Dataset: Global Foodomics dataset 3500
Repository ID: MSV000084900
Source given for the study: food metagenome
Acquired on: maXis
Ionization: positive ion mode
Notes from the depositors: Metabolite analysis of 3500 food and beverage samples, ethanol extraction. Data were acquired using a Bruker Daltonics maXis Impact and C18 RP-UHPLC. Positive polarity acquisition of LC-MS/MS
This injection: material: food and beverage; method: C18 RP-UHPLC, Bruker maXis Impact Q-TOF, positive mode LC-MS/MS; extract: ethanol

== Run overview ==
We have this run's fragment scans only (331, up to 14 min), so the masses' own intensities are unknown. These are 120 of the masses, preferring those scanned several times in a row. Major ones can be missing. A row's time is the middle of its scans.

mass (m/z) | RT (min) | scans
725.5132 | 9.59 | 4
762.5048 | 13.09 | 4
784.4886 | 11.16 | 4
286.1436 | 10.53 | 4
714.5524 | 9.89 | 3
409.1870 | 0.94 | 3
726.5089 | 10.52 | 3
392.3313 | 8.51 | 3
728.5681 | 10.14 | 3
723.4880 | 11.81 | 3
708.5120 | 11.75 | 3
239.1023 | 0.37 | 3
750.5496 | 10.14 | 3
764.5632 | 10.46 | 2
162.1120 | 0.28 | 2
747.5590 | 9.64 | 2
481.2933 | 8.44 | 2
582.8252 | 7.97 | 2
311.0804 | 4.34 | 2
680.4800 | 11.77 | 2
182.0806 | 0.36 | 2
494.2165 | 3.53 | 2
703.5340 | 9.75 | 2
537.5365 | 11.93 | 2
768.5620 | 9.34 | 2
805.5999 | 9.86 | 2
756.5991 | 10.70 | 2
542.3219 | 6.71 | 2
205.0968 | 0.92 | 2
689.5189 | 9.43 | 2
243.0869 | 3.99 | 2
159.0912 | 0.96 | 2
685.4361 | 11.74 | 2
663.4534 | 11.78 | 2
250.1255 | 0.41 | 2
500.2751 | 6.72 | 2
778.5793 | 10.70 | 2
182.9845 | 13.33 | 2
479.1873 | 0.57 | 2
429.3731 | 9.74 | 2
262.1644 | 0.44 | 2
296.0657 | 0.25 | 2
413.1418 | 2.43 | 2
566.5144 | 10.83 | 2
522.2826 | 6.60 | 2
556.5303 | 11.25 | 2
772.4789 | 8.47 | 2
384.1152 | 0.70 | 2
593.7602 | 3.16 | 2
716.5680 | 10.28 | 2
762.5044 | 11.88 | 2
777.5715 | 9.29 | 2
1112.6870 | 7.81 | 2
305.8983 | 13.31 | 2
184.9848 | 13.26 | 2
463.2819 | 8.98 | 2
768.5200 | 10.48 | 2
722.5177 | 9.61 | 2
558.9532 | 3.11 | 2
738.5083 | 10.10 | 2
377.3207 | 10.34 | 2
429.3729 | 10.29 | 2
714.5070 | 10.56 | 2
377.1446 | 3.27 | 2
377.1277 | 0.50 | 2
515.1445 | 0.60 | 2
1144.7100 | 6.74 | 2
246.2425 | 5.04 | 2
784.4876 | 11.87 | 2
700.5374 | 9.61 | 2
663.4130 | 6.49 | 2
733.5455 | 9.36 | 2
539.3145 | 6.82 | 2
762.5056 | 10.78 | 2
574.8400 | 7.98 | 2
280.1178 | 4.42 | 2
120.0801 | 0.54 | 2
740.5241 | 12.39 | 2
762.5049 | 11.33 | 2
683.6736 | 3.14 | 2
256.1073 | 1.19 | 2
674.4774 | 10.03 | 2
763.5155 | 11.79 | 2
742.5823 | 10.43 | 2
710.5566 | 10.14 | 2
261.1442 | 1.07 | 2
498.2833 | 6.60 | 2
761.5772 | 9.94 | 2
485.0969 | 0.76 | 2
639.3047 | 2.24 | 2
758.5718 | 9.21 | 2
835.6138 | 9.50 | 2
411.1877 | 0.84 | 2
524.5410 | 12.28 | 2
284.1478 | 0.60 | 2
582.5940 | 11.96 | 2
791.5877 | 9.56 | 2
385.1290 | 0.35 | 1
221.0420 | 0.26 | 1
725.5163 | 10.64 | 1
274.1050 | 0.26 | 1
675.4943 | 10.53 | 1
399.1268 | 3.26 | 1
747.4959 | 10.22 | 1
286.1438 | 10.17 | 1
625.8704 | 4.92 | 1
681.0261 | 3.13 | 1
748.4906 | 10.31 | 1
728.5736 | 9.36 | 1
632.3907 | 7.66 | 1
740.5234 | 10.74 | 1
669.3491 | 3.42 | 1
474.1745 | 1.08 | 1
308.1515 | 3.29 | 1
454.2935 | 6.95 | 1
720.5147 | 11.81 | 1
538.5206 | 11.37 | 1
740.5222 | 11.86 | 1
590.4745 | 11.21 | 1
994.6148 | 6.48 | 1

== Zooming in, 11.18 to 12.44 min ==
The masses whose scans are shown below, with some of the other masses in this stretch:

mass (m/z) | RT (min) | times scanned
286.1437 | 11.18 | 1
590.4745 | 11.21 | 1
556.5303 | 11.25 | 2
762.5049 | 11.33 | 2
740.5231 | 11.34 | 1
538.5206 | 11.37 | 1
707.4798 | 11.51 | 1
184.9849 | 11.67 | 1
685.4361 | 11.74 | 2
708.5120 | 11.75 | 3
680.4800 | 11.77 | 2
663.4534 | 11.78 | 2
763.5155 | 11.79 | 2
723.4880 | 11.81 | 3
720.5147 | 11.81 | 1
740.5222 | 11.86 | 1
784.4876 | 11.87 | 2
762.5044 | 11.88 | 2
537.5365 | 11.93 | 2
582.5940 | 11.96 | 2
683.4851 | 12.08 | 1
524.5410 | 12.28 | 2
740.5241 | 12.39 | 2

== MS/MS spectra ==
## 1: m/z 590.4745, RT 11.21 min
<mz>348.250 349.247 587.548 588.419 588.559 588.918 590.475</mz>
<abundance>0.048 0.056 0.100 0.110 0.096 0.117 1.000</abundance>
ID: Ion formula probably C34H65NNaO5+. A better scan would help confirm this.

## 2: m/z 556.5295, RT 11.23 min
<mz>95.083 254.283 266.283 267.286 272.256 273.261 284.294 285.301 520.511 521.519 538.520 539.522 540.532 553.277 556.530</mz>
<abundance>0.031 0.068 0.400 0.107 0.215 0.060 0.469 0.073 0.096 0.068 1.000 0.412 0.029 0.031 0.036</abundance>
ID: Likely the lipid Cer 34:0;O3 (C34H69NO4, [M+H]+). (p = 0.85).
Peaks:
  556.530: C34H70NO4+ precursor
  538.520: C34H68NO3+ (H2O lost)
  284.294: C18H38NO+
  272.256: C16H34NO2+
  266.283: C18H36N+
  254.283: C17H36N+

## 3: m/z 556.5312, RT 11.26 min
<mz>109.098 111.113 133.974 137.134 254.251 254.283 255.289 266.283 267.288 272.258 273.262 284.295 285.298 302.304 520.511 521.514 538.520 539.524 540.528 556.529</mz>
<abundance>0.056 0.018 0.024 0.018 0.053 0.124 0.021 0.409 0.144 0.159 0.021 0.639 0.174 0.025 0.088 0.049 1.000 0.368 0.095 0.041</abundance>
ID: Likely the lipid Cer 34:0;O3 (C34H69NO4, [M+H]+). (p = 0.86).
Peaks:
  556.529: C34H70NO4+ precursor
  538.520: C34H68NO3+ (H2O lost)
  520.511: C34H66NO2+ (2 H2O lost)
  284.295: C18H38NO+
  272.258: C16H34NO2+
  266.283: C18H36N+
  254.283: C17H36N+

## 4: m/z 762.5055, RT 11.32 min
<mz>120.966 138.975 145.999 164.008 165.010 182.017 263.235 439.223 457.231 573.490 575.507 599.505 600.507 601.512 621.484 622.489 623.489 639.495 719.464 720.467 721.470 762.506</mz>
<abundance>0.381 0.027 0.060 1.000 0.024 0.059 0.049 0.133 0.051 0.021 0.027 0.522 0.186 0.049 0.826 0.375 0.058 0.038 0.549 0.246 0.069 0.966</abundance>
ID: Ion C41H74NNaO8P+, likely [M+Na]+ of C41H74NO8P; structure open. (p = 0.95).
Peaks:
  762.506: C41H74NNaO8P+ precursor
  719.464: C39H69NaO8P+ (C2H5N lost)
  599.505: C39H67O4+ (C2H7NNaO4P lost)
  182.017: C2H10NNaO5P+
  164.008: C2H8NNaO4P+

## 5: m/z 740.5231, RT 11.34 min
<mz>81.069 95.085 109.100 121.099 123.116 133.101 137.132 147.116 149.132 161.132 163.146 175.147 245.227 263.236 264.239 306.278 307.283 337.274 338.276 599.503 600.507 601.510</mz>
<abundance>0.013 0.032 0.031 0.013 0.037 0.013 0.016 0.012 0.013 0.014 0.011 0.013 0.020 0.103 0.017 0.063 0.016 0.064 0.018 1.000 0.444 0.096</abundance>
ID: Elutes with scan 4, and together they fit one molecule, C41H74NO8P, as [M+Na]+ there and [M+H]+ here. [M+H]+ of PE 36:4, C41H74NO8P (rule-based lipid annotation). Only the total of carbons and double bonds is known.
Peaks:
  599.503: C39H67O4+ (C2H8NO4P lost)
  337.274: C21H37O3+
  306.278: C20H36NO+
  263.236: C18H31O+

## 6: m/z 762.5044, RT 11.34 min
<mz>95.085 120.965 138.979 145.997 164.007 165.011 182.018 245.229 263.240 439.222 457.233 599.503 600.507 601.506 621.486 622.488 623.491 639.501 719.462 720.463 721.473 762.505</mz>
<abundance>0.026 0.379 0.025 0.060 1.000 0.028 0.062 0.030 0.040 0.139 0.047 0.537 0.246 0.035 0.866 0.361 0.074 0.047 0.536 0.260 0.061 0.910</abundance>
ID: Comes out with scan 5, and together they fit one molecule, C41H74NO8P, as [M+H]+ there and [M+Na]+ here. So this ion is probably C41H74NNaO8P+.
Peaks:
  719.462: C39H69NaO8P+ (C2H5N lost)
  182.018: C2H10NNaO5P+
  164.007: C2H8NNaO4P+
  145.997: C2H6NNaO3P+

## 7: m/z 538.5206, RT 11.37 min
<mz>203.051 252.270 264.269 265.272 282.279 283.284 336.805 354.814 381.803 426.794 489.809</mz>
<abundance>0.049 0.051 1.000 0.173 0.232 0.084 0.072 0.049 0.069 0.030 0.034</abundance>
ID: [M+H]+ of Cer 18:1;O2/16:0, C34H67NO3 (rule-based lipid annotation).
Peaks:
  282.279: C18H36NO+
  264.269: C18H34N+
  252.270: C17H34N+

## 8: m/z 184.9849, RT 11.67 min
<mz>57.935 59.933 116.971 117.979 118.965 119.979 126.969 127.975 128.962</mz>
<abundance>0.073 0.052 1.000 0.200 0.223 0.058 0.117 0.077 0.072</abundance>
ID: Reads as inorganic or metal-containing ion. (p = 0.80)

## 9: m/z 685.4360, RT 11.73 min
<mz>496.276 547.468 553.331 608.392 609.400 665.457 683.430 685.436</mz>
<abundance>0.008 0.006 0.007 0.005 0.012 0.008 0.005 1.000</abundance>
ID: Ion formula probably C42H63NaO4P+. This ion alone may not settle the call.

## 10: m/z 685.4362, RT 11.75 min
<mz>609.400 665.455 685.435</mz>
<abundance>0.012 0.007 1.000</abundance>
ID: Likely Tris(2,4-di-tert-butylphenyl)phosphate, CC(C)(C)c1ccc(OP(=O)(Oc2ccc(C(C)(C)C)cc2C(C)(C)C)Oc2ccc(C(C)(C)C)cc2C(C)(C)C)c(C(C)(C)C)c1 (C42H63O4P, [M+Na]+). This ion alone may not settle the call. (p = 0.75)

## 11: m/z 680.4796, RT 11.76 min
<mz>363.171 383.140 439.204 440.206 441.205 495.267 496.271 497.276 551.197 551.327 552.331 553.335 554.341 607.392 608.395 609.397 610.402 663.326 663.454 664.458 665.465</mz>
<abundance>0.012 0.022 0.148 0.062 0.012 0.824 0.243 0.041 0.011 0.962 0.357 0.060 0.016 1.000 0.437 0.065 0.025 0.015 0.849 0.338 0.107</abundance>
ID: Appears at about the same time as scan 10, and together they fit one molecule, C42H63O4P, as [M+Na]+ there and [M+NH4]+ here. Likely Tris(2,4-di-tert-butylphenyl)phosphate, CC(C)(C)c1ccc(OP(=O)(Oc2ccc(C(C)(C)C)cc2C(C)(C)C)Oc2ccc(C(C)(C)C)cc2C(C)(C)C)c(C(C)(C)C)c1 (C42H63O4P, [M+NH4]+). (p = 0.80).
Ranked candidates for C42H63O4P [M+NH4]+:
  Tris(2,4-di-tert-butylphenyl)phosphate, CC(C)(C)c1ccc(OP(=O)(Oc2ccc(C(C)(C)C)cc2C(C)(C)C)Oc2ccc(C(C)(C)C)cc2C(C)(C)C)c(C(C)(C)C)c1 0.80
  none of these 0.20
Peaks:
  663.454: C42H64O4P+ (NH3 lost)
  607.392: C38H56O4P+ (C4H11N lost)
  551.327: C34H48O4P+ (C8H19N lost)
  495.267: C30H40O4P+ (C12H27N lost)
  439.204: C26H32O4P+

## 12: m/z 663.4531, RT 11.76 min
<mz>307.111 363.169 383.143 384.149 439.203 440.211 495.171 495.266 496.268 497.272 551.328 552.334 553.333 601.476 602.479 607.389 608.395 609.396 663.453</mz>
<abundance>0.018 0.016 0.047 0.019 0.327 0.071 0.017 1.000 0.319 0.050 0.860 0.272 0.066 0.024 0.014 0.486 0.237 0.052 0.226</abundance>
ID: Comes out with scan 10, and the two masses fit one molecule, C42H63O4P, as [M+Na]+ there and [M+H]+ here. [M+H]+ of Tris(2,4-di-tert-butylphenyl)phosphate (C42H63O4P); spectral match. c1cc(C(C)(C)C)cc(C(C)(C)C)c1OP(=O)(Oc1ccc(C(C)(C)C)cc1C(C)(C)C)Oc1ccc(C(C)(C)C)cc1C(C)(C)C No standard was run, so an isomer is possible.
Peaks:
  663.453: C42H64O4P+ precursor
  607.389: C38H56O4P+ (C4H8 lost)
  551.328: C34H48O4P+ (C8H16 lost)
  495.266: C30H40O4P+ (C12H24 lost)
  439.203: C26H32O4P+

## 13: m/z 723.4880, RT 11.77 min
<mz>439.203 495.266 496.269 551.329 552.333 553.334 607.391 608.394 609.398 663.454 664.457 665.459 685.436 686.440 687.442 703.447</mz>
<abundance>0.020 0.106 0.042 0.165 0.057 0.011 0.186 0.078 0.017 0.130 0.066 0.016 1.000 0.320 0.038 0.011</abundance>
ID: Ion formula probably C39H71NaO8P+. The selected precursor is its M+2 isotope peak.

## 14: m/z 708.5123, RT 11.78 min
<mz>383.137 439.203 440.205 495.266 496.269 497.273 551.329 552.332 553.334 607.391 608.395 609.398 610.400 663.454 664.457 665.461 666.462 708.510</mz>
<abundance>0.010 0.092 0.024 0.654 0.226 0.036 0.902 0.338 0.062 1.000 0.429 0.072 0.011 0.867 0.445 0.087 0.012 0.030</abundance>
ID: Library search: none. Formula candidates: C37H75NO9P+, score 0.11. Precursor loses C2H7N to 663.454.

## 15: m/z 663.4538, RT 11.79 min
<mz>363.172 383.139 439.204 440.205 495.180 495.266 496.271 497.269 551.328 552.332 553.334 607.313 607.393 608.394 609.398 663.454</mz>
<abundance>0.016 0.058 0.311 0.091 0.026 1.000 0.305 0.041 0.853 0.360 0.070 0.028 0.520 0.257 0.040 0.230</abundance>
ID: Appears at about the same time as scan 10, and together they fit one molecule, C42H63O4P, as [M+Na]+ there and [M+H]+ here. Level 2: Tris(2,4-di-tert-butylphenyl)phosphate | C42H63O4P | [M+H]+ | CC(C)(C)c1ccc(OP(=O)(Oc2ccc(C(C)(C)C)cc2C(C)(C)C)Oc2ccc(C(C)(C)C)cc2C(C)(C)C)c(C(C)(C)C)c1.
Peaks:
  663.454: C42H64O4P+ precursor
  607.393: C38H56O4P+ (C4H8 lost)
  551.328: C34H48O4P+ (C8H16 lost)
  495.266: C30H40O4P+ (C12H24 lost)
  439.204: C26H32O4P+
  383.139: C22H24O4P+

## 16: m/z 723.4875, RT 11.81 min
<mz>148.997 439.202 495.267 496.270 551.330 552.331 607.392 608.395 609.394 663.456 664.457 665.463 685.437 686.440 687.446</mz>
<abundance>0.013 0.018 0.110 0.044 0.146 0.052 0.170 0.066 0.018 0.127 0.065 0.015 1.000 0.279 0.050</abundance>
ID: Ion formula probably C39H71NaO8P+. The selected precursor is its M+2 isotope peak.

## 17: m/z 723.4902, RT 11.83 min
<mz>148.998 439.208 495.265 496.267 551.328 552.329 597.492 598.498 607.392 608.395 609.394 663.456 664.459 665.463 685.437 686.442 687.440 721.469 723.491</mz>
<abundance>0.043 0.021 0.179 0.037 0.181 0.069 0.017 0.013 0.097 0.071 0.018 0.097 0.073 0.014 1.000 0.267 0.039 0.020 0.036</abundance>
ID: Ion formula probably C39H71NaO8P+. The selected precursor is its M+2 isotope peak.

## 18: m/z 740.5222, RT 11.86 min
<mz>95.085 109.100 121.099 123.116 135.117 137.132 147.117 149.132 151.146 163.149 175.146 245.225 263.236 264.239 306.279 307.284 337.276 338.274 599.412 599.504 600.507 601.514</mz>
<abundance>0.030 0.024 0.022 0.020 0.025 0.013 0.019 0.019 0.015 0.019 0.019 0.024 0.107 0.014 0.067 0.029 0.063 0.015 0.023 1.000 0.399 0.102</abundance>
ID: phosphatidylethanolamine; PE 36:4; C41H74NO8P; [M+H]+.
Peaks:
  601.514: C39H69O4+ (C2H6NO4P lost)
  599.504: C39H67O4+ (C2H8NO4P lost)
  306.279: C20H36NO+
  263.236: C18H31O+

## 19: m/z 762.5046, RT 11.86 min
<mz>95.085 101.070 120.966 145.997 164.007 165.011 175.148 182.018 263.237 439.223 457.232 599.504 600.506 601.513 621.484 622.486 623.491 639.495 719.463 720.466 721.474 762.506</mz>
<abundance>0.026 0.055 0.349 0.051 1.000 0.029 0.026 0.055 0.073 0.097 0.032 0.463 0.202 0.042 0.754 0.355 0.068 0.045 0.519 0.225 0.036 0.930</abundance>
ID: Comes out with scan 18, and the two masses fit one molecule, C41H74NO8P, as [M+H]+ there and [M+Na]+ here. So this ion is probably C41H74NNaO8P+.
Peaks:
  762.506: C41H74NNaO8P+ precursor
  719.463: C39H69NaO8P+ (C2H5N lost)
  599.504: C39H67O4+ (C2H7NNaO4P lost)
  263.237: C18H31O+
  182.018: C2H10NNaO5P+
  164.007: C2H8NNaO4P+
  145.997: C2H6NNaO3P+

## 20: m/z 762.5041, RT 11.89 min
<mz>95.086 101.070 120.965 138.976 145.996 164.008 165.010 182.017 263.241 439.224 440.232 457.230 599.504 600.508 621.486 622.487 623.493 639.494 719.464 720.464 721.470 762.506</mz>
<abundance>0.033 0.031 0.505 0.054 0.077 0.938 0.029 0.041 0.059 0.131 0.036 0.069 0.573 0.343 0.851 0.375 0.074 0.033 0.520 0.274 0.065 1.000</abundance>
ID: Elutes with scan 18, and the two masses fit one molecule, C41H74NO8P, as [M+H]+ there and [M+Na]+ here. So this ion is probably C41H74NNaO8P+.
Peaks:
  762.506: C41H74NNaO8P+ precursor
  719.464: C39H69NaO8P+ (C2H5N lost)
  599.504: C39H67O4+ (C2H7NNaO4P lost)
  182.017: C2H10NNaO5P+
  164.008: C2H8NNaO4P+
  145.996: C2H6NNaO3P+

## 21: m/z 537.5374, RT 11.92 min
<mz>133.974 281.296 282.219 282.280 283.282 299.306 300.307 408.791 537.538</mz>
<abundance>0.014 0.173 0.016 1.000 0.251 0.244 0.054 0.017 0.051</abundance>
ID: Tentatively N-[2-(hexadecanoylamino)ethyl]hexadecanamide, CCCCCCCCCCCCCCCC(=O)NCCNC(=O)CCCCCCCCCCCCCCC or a related isomer (C34H68N2O2, [M+H]+). (p = 0.68).
Peaks:
  537.538: C34H69N2O2+ precursor
  299.306: C18H39N2O+
  282.280: C18H36NO+
  281.296: C18H37N2+

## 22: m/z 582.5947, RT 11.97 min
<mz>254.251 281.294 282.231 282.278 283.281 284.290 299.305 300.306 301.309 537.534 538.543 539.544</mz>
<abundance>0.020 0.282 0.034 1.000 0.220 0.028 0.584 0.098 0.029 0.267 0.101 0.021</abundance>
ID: Likely N-[2-(hexadecanoylamino)ethyl]octadecanamide, CCCCCCCCCCCCCCCCCC(=O)NCCNC(=O)CCCCCCCCCCCCCCC or a close isomer (C36H72N2O2, [M+NH4]+). (p = 0.71).
Peaks:
  537.534: C34H69N2O2+ (C2H7N lost)
  299.305: C18H39N2O+
  282.278: C18H36NO+
  281.294: C18H37N2+

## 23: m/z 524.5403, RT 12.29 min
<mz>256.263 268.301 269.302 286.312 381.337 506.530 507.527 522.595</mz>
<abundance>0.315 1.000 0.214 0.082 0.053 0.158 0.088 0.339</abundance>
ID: Ion C34H70NO2+, likely [M+H]+ of C34H69NO2; structure open. (p = 0.99).
Peaks:
  506.530: C34H68NO+ (H2O lost)
  286.312: C18H40NO+
  268.301: C18H38N+
  256.263: C16H34NO+

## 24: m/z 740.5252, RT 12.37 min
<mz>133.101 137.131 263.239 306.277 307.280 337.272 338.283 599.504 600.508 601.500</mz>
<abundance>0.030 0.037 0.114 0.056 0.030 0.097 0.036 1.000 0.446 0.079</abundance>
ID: PE 36:4, C41H74NO8P, [M+H]+; phosphatidylethanolamine by its class-specific fragments.
Peaks:
  599.504: C39H67O4+ (C2H8NO4P lost)
  337.272: C21H37O3+
  306.277: C20H36NO+

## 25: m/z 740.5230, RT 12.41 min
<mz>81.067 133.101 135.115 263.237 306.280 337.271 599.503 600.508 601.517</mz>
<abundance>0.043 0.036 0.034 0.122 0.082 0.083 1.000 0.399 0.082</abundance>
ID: Lipid: PE 36:4 (C41H74NO8P, [M+H]+). Sum composition; the individual chains are not resolved.
Peaks:
  601.517: C39H69O4+ (C2H6NO4P lost)
  599.503: C39H67O4+ (C2H8NO4P lost)
  337.271: C21H37O3+
  306.280: C20H36NO+
  263.237: C18H31O+

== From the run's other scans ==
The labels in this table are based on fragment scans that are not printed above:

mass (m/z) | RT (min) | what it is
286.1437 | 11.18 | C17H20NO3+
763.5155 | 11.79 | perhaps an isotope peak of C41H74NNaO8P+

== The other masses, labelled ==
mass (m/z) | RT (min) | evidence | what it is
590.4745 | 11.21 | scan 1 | tentatively C34H65NNaO5+
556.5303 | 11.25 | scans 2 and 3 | likely Cer 34:0;O3, C34H69NO4 [M+H]+
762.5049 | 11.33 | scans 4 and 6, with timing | probably [M+Na]+ of the molecule that gives 740.5231 (PE 36:4)
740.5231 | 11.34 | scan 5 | PE 36:4, C41H74NO8P [M+H]+
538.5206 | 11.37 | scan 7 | Cer 18:1;O2/16:0, C34H67NO3 [M+H]+
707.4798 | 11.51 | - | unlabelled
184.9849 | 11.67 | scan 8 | probably an inorganic or metal-containing ion
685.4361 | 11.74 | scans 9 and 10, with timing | probably [M+Na]+ of the molecule that gives 663.4534 (putatively Tris(2,4-di-tert-butylphenyl)phosphate), usually a lab contaminant
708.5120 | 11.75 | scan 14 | unlabelled
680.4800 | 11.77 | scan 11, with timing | probably [M+NH4]+ of the molecule that gives 663.4534 (putatively Tris(2,4-di-tert-butylphenyl)phosphate), usually a lab contaminant
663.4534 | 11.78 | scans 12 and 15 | putatively Tris(2,4-di-tert-butylphenyl)phosphate, C42H63O4P [M+H]+, usually a lab contaminant
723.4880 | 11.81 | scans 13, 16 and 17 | perhaps an isotope peak of C39H71NaO8P+
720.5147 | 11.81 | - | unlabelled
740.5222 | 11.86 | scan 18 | PE 36:4, C41H74NO8P [M+H]+
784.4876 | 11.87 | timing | probably [M+2Na-H]+ of the molecule that gives 740.5222 (PE 36:4)
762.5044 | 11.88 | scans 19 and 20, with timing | probably [M+Na]+ of the molecule that gives 740.5222 (PE 36:4)
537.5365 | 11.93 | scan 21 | tentatively N-[2-(hexadecanoylamino)ethyl]hexadecanamide or an isomer, C34H68N2O2 [M+H]+, usually a lab contaminant
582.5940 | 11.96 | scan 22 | likely N-[2-(hexadecanoylamino)ethyl]octadecanamide or an isomer, C36H72N2O2 [M+NH4]+, usually a lab contaminant
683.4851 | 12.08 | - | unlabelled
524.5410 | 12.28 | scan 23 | probably C34H69NO2 [M+H]+
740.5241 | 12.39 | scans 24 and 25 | PE 36:4, C41H74NO8P [M+H]+

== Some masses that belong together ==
- At 11.34 min, 2 masses probably come from one molecule, PE 36:4 (C41H74NO8P): 740.5231 [M+H]+ and 762.5049 [M+Na]+.
- At 11.78 min, 3 masses probably come from one molecule, putatively Tris(2,4-di-tert-butylphenyl)phosphate (C42H63O4P), usually a lab contaminant: 663.4534 [M+H]+, 685.4361 [M+Na]+ and 680.4800 [M+NH4]+.
- At 11.86 min, 3 masses probably come from one molecule, PE 36:4 (C41H74NO8P): 740.5222 [M+H]+, 762.5044 [M+Na]+ and 784.4876 [M+2Na-H]+.